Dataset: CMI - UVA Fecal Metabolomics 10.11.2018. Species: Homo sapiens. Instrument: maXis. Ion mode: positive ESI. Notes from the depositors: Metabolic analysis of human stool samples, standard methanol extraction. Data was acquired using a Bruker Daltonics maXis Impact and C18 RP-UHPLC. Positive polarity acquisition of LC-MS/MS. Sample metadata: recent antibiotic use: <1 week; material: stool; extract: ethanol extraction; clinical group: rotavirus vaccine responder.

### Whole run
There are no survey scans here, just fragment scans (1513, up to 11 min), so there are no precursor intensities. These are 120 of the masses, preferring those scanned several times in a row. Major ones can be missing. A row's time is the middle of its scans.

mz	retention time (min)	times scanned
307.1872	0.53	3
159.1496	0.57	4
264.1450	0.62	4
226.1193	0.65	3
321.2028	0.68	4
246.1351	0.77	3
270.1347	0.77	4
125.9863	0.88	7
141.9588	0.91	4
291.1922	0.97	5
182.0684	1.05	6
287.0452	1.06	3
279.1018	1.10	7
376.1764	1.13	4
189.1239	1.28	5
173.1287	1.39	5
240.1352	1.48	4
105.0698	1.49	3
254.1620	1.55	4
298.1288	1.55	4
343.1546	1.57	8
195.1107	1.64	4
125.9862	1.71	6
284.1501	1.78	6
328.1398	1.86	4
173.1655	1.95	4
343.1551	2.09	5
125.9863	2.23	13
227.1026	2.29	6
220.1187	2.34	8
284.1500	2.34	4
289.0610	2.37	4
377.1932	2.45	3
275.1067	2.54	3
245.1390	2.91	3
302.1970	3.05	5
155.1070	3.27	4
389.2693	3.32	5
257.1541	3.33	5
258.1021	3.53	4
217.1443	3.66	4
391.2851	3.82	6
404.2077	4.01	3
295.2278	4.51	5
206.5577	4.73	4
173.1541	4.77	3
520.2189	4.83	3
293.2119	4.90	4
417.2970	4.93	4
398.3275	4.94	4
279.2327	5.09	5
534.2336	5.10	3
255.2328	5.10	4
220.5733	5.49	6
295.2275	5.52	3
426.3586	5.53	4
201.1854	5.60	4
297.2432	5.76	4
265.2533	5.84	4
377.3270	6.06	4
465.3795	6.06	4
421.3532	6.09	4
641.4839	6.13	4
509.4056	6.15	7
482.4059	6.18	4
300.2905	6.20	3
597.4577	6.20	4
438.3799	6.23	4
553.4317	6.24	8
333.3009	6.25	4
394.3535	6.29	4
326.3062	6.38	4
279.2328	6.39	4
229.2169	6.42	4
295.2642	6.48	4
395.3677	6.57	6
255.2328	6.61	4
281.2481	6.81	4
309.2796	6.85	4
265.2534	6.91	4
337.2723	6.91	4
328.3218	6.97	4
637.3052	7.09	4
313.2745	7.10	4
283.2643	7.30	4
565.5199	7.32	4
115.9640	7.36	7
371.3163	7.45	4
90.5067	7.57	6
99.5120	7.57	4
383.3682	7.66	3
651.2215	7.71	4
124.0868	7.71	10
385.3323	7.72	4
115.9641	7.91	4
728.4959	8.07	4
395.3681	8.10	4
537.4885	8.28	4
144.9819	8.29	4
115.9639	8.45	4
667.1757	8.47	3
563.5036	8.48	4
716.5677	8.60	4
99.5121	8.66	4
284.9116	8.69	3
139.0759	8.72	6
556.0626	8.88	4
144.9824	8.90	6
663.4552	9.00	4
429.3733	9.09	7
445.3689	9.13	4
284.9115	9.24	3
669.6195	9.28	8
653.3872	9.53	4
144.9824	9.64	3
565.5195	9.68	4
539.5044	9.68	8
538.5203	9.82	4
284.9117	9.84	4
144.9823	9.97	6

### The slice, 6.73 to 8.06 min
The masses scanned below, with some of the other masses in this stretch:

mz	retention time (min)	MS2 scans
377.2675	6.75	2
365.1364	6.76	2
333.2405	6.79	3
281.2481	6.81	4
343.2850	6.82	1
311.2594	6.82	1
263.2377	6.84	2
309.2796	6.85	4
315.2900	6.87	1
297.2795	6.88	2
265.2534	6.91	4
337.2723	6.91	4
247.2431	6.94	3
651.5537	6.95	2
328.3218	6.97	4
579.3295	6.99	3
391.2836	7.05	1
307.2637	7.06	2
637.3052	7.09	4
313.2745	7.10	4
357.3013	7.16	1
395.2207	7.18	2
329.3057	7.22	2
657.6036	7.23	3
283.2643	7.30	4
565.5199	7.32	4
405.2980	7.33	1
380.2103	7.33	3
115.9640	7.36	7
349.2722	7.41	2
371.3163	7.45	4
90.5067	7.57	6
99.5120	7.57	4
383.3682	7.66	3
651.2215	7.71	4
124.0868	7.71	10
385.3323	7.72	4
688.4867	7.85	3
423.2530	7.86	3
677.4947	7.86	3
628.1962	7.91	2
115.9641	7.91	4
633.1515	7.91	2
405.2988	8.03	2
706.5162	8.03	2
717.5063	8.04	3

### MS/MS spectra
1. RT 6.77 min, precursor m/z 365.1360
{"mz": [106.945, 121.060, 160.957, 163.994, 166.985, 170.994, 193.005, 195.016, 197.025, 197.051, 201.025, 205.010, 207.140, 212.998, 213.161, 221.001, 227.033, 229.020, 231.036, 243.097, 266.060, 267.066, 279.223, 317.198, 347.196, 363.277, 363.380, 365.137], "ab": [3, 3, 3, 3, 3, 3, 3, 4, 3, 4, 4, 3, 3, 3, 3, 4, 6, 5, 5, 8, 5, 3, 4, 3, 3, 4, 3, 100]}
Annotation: Best ion formula, uncertain: C20H22NaO5+. This scan alone may not settle the call.

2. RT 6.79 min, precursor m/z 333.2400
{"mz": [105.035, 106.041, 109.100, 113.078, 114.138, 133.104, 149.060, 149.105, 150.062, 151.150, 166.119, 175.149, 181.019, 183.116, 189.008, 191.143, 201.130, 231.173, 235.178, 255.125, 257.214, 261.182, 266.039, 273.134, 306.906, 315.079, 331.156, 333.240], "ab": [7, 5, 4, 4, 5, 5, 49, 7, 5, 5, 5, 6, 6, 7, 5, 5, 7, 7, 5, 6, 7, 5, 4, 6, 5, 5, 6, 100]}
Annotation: Composition C19H34NaO3+; not identified further. Another ion of the same compound would help confirm this.

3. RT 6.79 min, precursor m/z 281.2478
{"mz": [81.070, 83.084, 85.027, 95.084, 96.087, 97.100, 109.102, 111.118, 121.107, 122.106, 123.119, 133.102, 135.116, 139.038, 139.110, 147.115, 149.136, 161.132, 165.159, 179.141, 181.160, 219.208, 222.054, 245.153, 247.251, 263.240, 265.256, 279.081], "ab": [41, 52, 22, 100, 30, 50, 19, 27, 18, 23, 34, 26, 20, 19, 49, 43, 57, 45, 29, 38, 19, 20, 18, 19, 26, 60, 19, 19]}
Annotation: Composition C18H33O2+; not identified further. Some main peaks are unassigned, so the spectrum may be mixed.

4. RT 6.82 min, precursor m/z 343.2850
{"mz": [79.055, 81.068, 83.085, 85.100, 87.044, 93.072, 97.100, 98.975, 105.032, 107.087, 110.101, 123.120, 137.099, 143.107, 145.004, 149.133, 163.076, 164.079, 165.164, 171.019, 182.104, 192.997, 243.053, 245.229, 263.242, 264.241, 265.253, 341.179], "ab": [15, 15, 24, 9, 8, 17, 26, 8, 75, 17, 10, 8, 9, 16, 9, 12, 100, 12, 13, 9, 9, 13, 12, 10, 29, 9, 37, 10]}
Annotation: Best ion formula, uncertain: C20H39O4+.

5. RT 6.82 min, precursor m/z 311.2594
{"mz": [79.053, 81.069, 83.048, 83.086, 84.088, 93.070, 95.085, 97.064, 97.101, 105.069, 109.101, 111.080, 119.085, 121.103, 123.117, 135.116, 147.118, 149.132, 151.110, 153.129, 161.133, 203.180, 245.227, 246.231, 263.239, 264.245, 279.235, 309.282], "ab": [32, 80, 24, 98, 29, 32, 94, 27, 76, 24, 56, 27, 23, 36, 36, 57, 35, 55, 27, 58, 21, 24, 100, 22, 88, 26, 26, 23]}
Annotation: Composition C19H35O3+; not identified further. Confidence 1.00.
Fragment ions: 79.053: C6H7+; 81.069: C6H9+; 83.048: C5H7O+; 83.086: C6H11+; 93.070: C7H9+; 95.085: C7H11+; 97.064: C6H9O+; 97.101: C7H13+; 105.069: C8H9+; 109.101: C8H13+; 111.080: C7H11O+; 119.085: C9H11+; 123.117: C9H15+; 149.132: C11H17+; 161.133: C12H17+; 245.227: C18H29+
Possible structures for C19H34O3 [M+H]+ (probability): hydroxymethyl (9Z,12Z)-octadeca-9,12-dienoate, CCCCCC=CCC=CCCCCCCCC(=O)OCO, p=19%; methyl (9Z,12Z)-octadeca-9,12-dieneperoxoate, CCCCCC=CCC=CCCCCCCCC(=O)OOC, p=4%; not listed, p=77%

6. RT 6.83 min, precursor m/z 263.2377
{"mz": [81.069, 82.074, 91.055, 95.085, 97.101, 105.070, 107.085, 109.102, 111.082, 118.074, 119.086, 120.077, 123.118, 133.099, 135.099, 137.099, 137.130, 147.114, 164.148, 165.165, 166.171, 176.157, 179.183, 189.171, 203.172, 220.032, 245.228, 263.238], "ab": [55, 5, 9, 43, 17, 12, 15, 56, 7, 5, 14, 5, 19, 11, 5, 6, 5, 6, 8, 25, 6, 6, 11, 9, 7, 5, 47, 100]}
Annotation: Composition C18H31O+; not identified further. May be an in-source fragment. Confidence 0.99.
Fragment ions: 81.069: C6H9+; 95.085: C7H11+; 97.101: C7H13+; 105.070: C8H9+; 107.085: C8H11+; 109.102: C8H13+; 119.086: C9H11+; 165.165: C12H21+; 176.157: C13H20+•; 263.238: precursor

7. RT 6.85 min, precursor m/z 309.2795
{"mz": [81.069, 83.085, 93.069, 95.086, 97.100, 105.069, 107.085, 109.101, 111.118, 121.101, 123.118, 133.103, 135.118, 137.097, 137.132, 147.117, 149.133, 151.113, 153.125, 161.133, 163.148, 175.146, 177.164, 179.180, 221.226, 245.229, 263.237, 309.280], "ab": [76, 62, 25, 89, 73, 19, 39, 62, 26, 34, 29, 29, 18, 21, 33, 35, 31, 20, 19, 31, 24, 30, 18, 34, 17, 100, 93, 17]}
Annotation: Composition C20H37O2+; not identified further. Confidence 1.00. Likely class: Fatty Acyls.
Fragment ions: 81.069: C6H9+; 83.085: C6H11+; 93.069: C7H9+; 95.086: C7H11+; 97.100: C7H13+; 105.069: C8H9+; 107.085: C8H11+; 109.101: C8H13+; 111.118: C8H15+; 121.101: C9H13+; 123.118: C9H15+; 137.097: C9H13O+; 137.132: C10H17+; 147.117: C11H15+; 149.133: C11H17+; 151.113: C10H15O+; 161.133: C12H17+; 163.148: C12H19+; 177.164: C13H21+; 179.180: C13H23+; 221.226: C16H29+; 263.237: C18H31O+; 309.280: precursor

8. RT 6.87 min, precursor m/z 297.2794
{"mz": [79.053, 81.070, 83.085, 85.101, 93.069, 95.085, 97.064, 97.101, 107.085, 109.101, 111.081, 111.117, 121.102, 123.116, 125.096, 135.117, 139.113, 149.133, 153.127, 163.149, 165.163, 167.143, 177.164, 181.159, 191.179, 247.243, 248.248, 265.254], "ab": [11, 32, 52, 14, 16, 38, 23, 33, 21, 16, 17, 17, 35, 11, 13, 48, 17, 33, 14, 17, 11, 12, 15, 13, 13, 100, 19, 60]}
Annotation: Ion C19H37O2+, likely [M+H]+ of C19H36O2; structure open. Confidence 0.84. Likely class: Fatty Acyls.
Fragment ions: 81.070: C6H9+; 83.085: C6H11+; 85.101: C6H13+; 93.069: C7H9+; 95.085: C7H11+; 97.101: C7H13+; 107.085: C8H11+; 109.101: C8H13+; 111.081: C7H11O+; 111.117: C8H15+; 121.102: C9H13+; 123.116: C9H15+; 125.096: C8H13O+; 135.117: C10H15+; 149.133: C11H17+; 153.127: C10H17O+; 163.149: C12H19+; 165.163: C12H21+; 167.143: C11H19O+; 181.159: C12H21O+; 247.243: C18H31+; 265.254: C18H33O+

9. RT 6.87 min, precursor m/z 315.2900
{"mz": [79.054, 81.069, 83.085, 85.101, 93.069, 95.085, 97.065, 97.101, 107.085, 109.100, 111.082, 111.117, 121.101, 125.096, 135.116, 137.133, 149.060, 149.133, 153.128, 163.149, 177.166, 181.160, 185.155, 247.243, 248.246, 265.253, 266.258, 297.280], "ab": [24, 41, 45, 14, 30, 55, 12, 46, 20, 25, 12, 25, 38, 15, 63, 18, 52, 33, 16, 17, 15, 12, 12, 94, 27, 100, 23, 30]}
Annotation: Ion C19H39O3+, likely [M+H]+ of C19H38O3; structure open. Confidence 0.95. Likely class: Fatty Acyls.
Fragment ions: 79.054: C6H7+; 81.069: C6H9+; 83.085: C6H11+; 85.101: C6H13+; 93.069: C7H9+; 95.085: C7H11+; 97.065: C6H9O+; 97.101: C7H13+; 107.085: C8H11+; 111.117: C8H15+; 121.101: C9H13+; 125.096: C8H13O+; 137.133: C10H17+; 149.133: C11H17+; 153.128: C10H17O+; 247.243: C18H31+; 265.253: C18H33O+; 297.280: C19H37O2+

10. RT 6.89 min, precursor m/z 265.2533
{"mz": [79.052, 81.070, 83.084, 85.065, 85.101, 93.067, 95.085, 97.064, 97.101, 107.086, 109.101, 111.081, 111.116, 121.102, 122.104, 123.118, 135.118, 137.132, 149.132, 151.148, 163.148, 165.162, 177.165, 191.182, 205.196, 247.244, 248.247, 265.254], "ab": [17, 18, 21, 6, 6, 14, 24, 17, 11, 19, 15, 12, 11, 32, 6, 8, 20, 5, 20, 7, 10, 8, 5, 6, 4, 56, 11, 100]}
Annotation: Composition C18H33O+; not identified further. Confidence 1.00. Likely class: Fatty Acyls.
Fragment ions: 81.070: C6H9+; 85.065: C5H9O+; 85.101: C6H13+; 95.085: C7H11+; 97.101: C7H13+; 107.086: C8H11+; 109.101: C8H13+; 111.081: C7H11O+; 111.116: C8H15+; 121.102: C9H13+; 123.118: C9H15+; 135.118: C10H15+; 137.132: C10H17+; 149.132: C11H17+; 151.148: C11H19+; 163.148: C12H19+; 177.165: C13H21+; 265.254: precursor

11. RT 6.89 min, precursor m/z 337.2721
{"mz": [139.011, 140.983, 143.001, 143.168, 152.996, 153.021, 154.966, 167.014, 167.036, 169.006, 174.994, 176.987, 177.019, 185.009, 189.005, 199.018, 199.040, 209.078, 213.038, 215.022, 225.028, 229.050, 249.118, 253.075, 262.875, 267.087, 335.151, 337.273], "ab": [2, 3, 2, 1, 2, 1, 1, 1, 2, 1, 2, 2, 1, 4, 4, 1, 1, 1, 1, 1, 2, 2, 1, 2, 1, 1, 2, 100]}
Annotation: Elutes with scan 9, and together they fit one molecule, C19H38O3, as [M+H]+ there and [M+Na]+ here. The ion is then C19H38NaO3+.

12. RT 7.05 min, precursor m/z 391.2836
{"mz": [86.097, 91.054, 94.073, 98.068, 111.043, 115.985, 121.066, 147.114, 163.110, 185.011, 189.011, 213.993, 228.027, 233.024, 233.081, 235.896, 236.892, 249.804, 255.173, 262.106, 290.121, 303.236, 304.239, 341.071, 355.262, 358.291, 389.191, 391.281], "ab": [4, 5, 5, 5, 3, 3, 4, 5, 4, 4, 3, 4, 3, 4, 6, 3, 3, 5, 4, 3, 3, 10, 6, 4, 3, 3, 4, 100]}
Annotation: Neutral losses: 2 H2O to 355.262. By mass alone: 91.054 C7H7+, 86.097 C5H12N+. Commonly read as 91.054 (benzyl or tropylium), 86.097 (leucine or isoleucine immonium), though other structures fit.

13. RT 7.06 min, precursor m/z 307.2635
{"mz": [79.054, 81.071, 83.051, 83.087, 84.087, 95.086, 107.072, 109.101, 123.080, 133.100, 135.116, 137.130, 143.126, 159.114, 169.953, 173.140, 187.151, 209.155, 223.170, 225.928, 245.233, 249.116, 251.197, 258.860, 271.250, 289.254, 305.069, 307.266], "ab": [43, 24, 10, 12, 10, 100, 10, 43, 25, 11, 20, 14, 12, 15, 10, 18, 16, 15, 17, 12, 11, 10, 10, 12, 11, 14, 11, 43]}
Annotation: Composition C20H35O2+; not identified further. Confidence 1.00.
Fragment ions: 79.054: C6H7+; 81.071: C6H9+; 83.087: C6H11+; 95.086: C7H11+; 109.101: C8H13+; 123.080: C8H11O+; 135.116: C10H15+; 209.155: C13H21O2+; 223.170: C14H23O2+; 289.254: C20H33O+; 307.266: precursor

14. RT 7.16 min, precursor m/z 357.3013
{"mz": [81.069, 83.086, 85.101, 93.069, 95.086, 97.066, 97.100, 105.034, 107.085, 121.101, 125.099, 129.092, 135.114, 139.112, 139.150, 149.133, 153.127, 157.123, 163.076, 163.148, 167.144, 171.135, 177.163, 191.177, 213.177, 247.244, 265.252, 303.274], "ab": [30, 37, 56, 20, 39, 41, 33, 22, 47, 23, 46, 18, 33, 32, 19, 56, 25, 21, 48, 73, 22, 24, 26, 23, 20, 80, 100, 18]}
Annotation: Composition C21H41O4+; not identified further. Confidence 0.99.
Fragment ions: 81.069: C6H9+; 83.086: C6H11+; 85.101: C6H13+; 93.069: C7H9+; 95.086: C7H11+; 97.066: C6H9O+; 105.034: C7H5O+; 107.085: C8H11+; 121.101: C9H13+; 129.092: C7H13O2+; 139.112: C9H15O+; 149.133: C11H17+; 153.127: C10H17O+; 157.123: C9H17O2+; 163.148: C12H19+; 167.144: C11H19O+; 265.252: C18H33O+

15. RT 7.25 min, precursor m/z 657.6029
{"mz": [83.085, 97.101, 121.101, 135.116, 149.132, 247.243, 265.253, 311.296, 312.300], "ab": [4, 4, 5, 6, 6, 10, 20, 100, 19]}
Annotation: Composition C40H81O6+; not identified further. Confidence 0.99. Likely class: Fatty Acyls.
Fragment ions: 83.085: C6H11+; 97.101: C7H13+; 121.101: C9H13+; 149.132: C11H17+; 247.243: C18H31+; 265.253: C18H33O+; 311.296: C20H39O2+

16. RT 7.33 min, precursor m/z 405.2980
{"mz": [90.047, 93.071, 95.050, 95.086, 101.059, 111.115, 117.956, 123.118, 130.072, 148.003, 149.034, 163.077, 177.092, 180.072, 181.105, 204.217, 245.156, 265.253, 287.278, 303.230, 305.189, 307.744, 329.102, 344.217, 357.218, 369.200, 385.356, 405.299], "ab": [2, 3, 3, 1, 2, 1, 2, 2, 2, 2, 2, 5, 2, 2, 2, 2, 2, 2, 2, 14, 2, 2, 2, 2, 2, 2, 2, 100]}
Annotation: By mass alone: 123.118 C9H15+.

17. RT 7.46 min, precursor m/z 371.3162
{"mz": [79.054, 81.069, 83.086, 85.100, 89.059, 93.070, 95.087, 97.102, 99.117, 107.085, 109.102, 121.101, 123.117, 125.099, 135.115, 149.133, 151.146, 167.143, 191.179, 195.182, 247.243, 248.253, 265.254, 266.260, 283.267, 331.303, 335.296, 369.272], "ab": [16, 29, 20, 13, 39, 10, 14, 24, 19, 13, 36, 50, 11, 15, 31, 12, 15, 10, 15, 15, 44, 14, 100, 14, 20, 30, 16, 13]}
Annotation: Composition C22H43O4+; not identified further. Confidence 0.96.
Fragment ions: 79.054: C6H7+; 83.086: C6H11+; 93.070: C7H9+; 97.102: C7H13+; 99.117: C7H15+; 107.085: C8H11+; 109.102: C8H13+; 121.101: C9H13+; 123.117: C9H15+; 149.133: C11H17+; 167.143: C11H19O+; 191.179: C14H23+; 265.254: C18H33O+; 335.296: C22H39O2+

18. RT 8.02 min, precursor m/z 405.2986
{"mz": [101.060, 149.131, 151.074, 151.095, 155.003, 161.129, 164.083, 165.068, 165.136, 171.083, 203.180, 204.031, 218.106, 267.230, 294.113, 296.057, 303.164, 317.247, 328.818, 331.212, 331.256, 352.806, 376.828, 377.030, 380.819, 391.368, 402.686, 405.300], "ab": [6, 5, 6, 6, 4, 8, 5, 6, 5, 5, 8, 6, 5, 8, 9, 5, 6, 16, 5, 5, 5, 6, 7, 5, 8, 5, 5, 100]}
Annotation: Best ion formula, uncertain: C23H42NaO4+. Another ion of the same compound would help confirm this.

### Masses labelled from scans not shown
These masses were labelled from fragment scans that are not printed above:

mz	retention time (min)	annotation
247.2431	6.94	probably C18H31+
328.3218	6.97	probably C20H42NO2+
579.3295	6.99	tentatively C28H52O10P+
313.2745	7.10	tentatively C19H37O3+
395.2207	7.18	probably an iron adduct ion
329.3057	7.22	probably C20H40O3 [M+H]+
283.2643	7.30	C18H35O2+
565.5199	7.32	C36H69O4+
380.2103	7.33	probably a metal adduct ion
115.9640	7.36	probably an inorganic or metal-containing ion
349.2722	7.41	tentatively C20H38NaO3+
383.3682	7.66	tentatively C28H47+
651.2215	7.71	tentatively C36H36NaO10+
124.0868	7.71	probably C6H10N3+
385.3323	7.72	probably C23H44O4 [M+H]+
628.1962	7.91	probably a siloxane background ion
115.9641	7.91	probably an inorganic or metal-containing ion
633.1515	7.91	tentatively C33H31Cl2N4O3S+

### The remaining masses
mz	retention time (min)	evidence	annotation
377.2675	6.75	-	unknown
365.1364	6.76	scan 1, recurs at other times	tentatively C20H22NaO5+ (perhaps background, or a peak's tail)
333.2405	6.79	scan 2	probably C19H34NaO3+
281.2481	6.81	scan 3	probably C18H33O2+ (the spectrum may be mixed)
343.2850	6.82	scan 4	tentatively C20H39O4+
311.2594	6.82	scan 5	C19H35O3+
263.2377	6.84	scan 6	C18H31O+
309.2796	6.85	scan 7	C20H37O2+
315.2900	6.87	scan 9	probably C19H38O3 [M+H]+
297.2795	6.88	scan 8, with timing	probably [M+H-H2O]+ of the molecule that gives 315.2900 (C19H38O3)
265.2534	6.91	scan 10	C18H33O+
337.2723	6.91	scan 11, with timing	probably [M+Na]+ of the molecule that gives 315.2900 (C19H38O3)
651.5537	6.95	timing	probably [2M+Na]+ of the molecule that gives 315.2900 (C19H38O3)
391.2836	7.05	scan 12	unknown
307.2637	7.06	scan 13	C20H35O2+
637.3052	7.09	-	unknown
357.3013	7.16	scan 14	C21H41O4+
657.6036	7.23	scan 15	C40H81O6+
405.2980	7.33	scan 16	unknown
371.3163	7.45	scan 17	C22H43O4+
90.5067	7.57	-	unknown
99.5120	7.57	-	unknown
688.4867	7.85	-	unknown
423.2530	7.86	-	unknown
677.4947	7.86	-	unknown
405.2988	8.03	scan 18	tentatively C23H42NaO4+
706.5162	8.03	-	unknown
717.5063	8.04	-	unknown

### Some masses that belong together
- At 6.87 min, 4 masses probably come from one molecule, C19H38O3: 315.2900 [M+H]+, 337.2723 [M+Na]+, 297.2795 [M+H-H2O]+ and 651.5537 [2M+Na]+.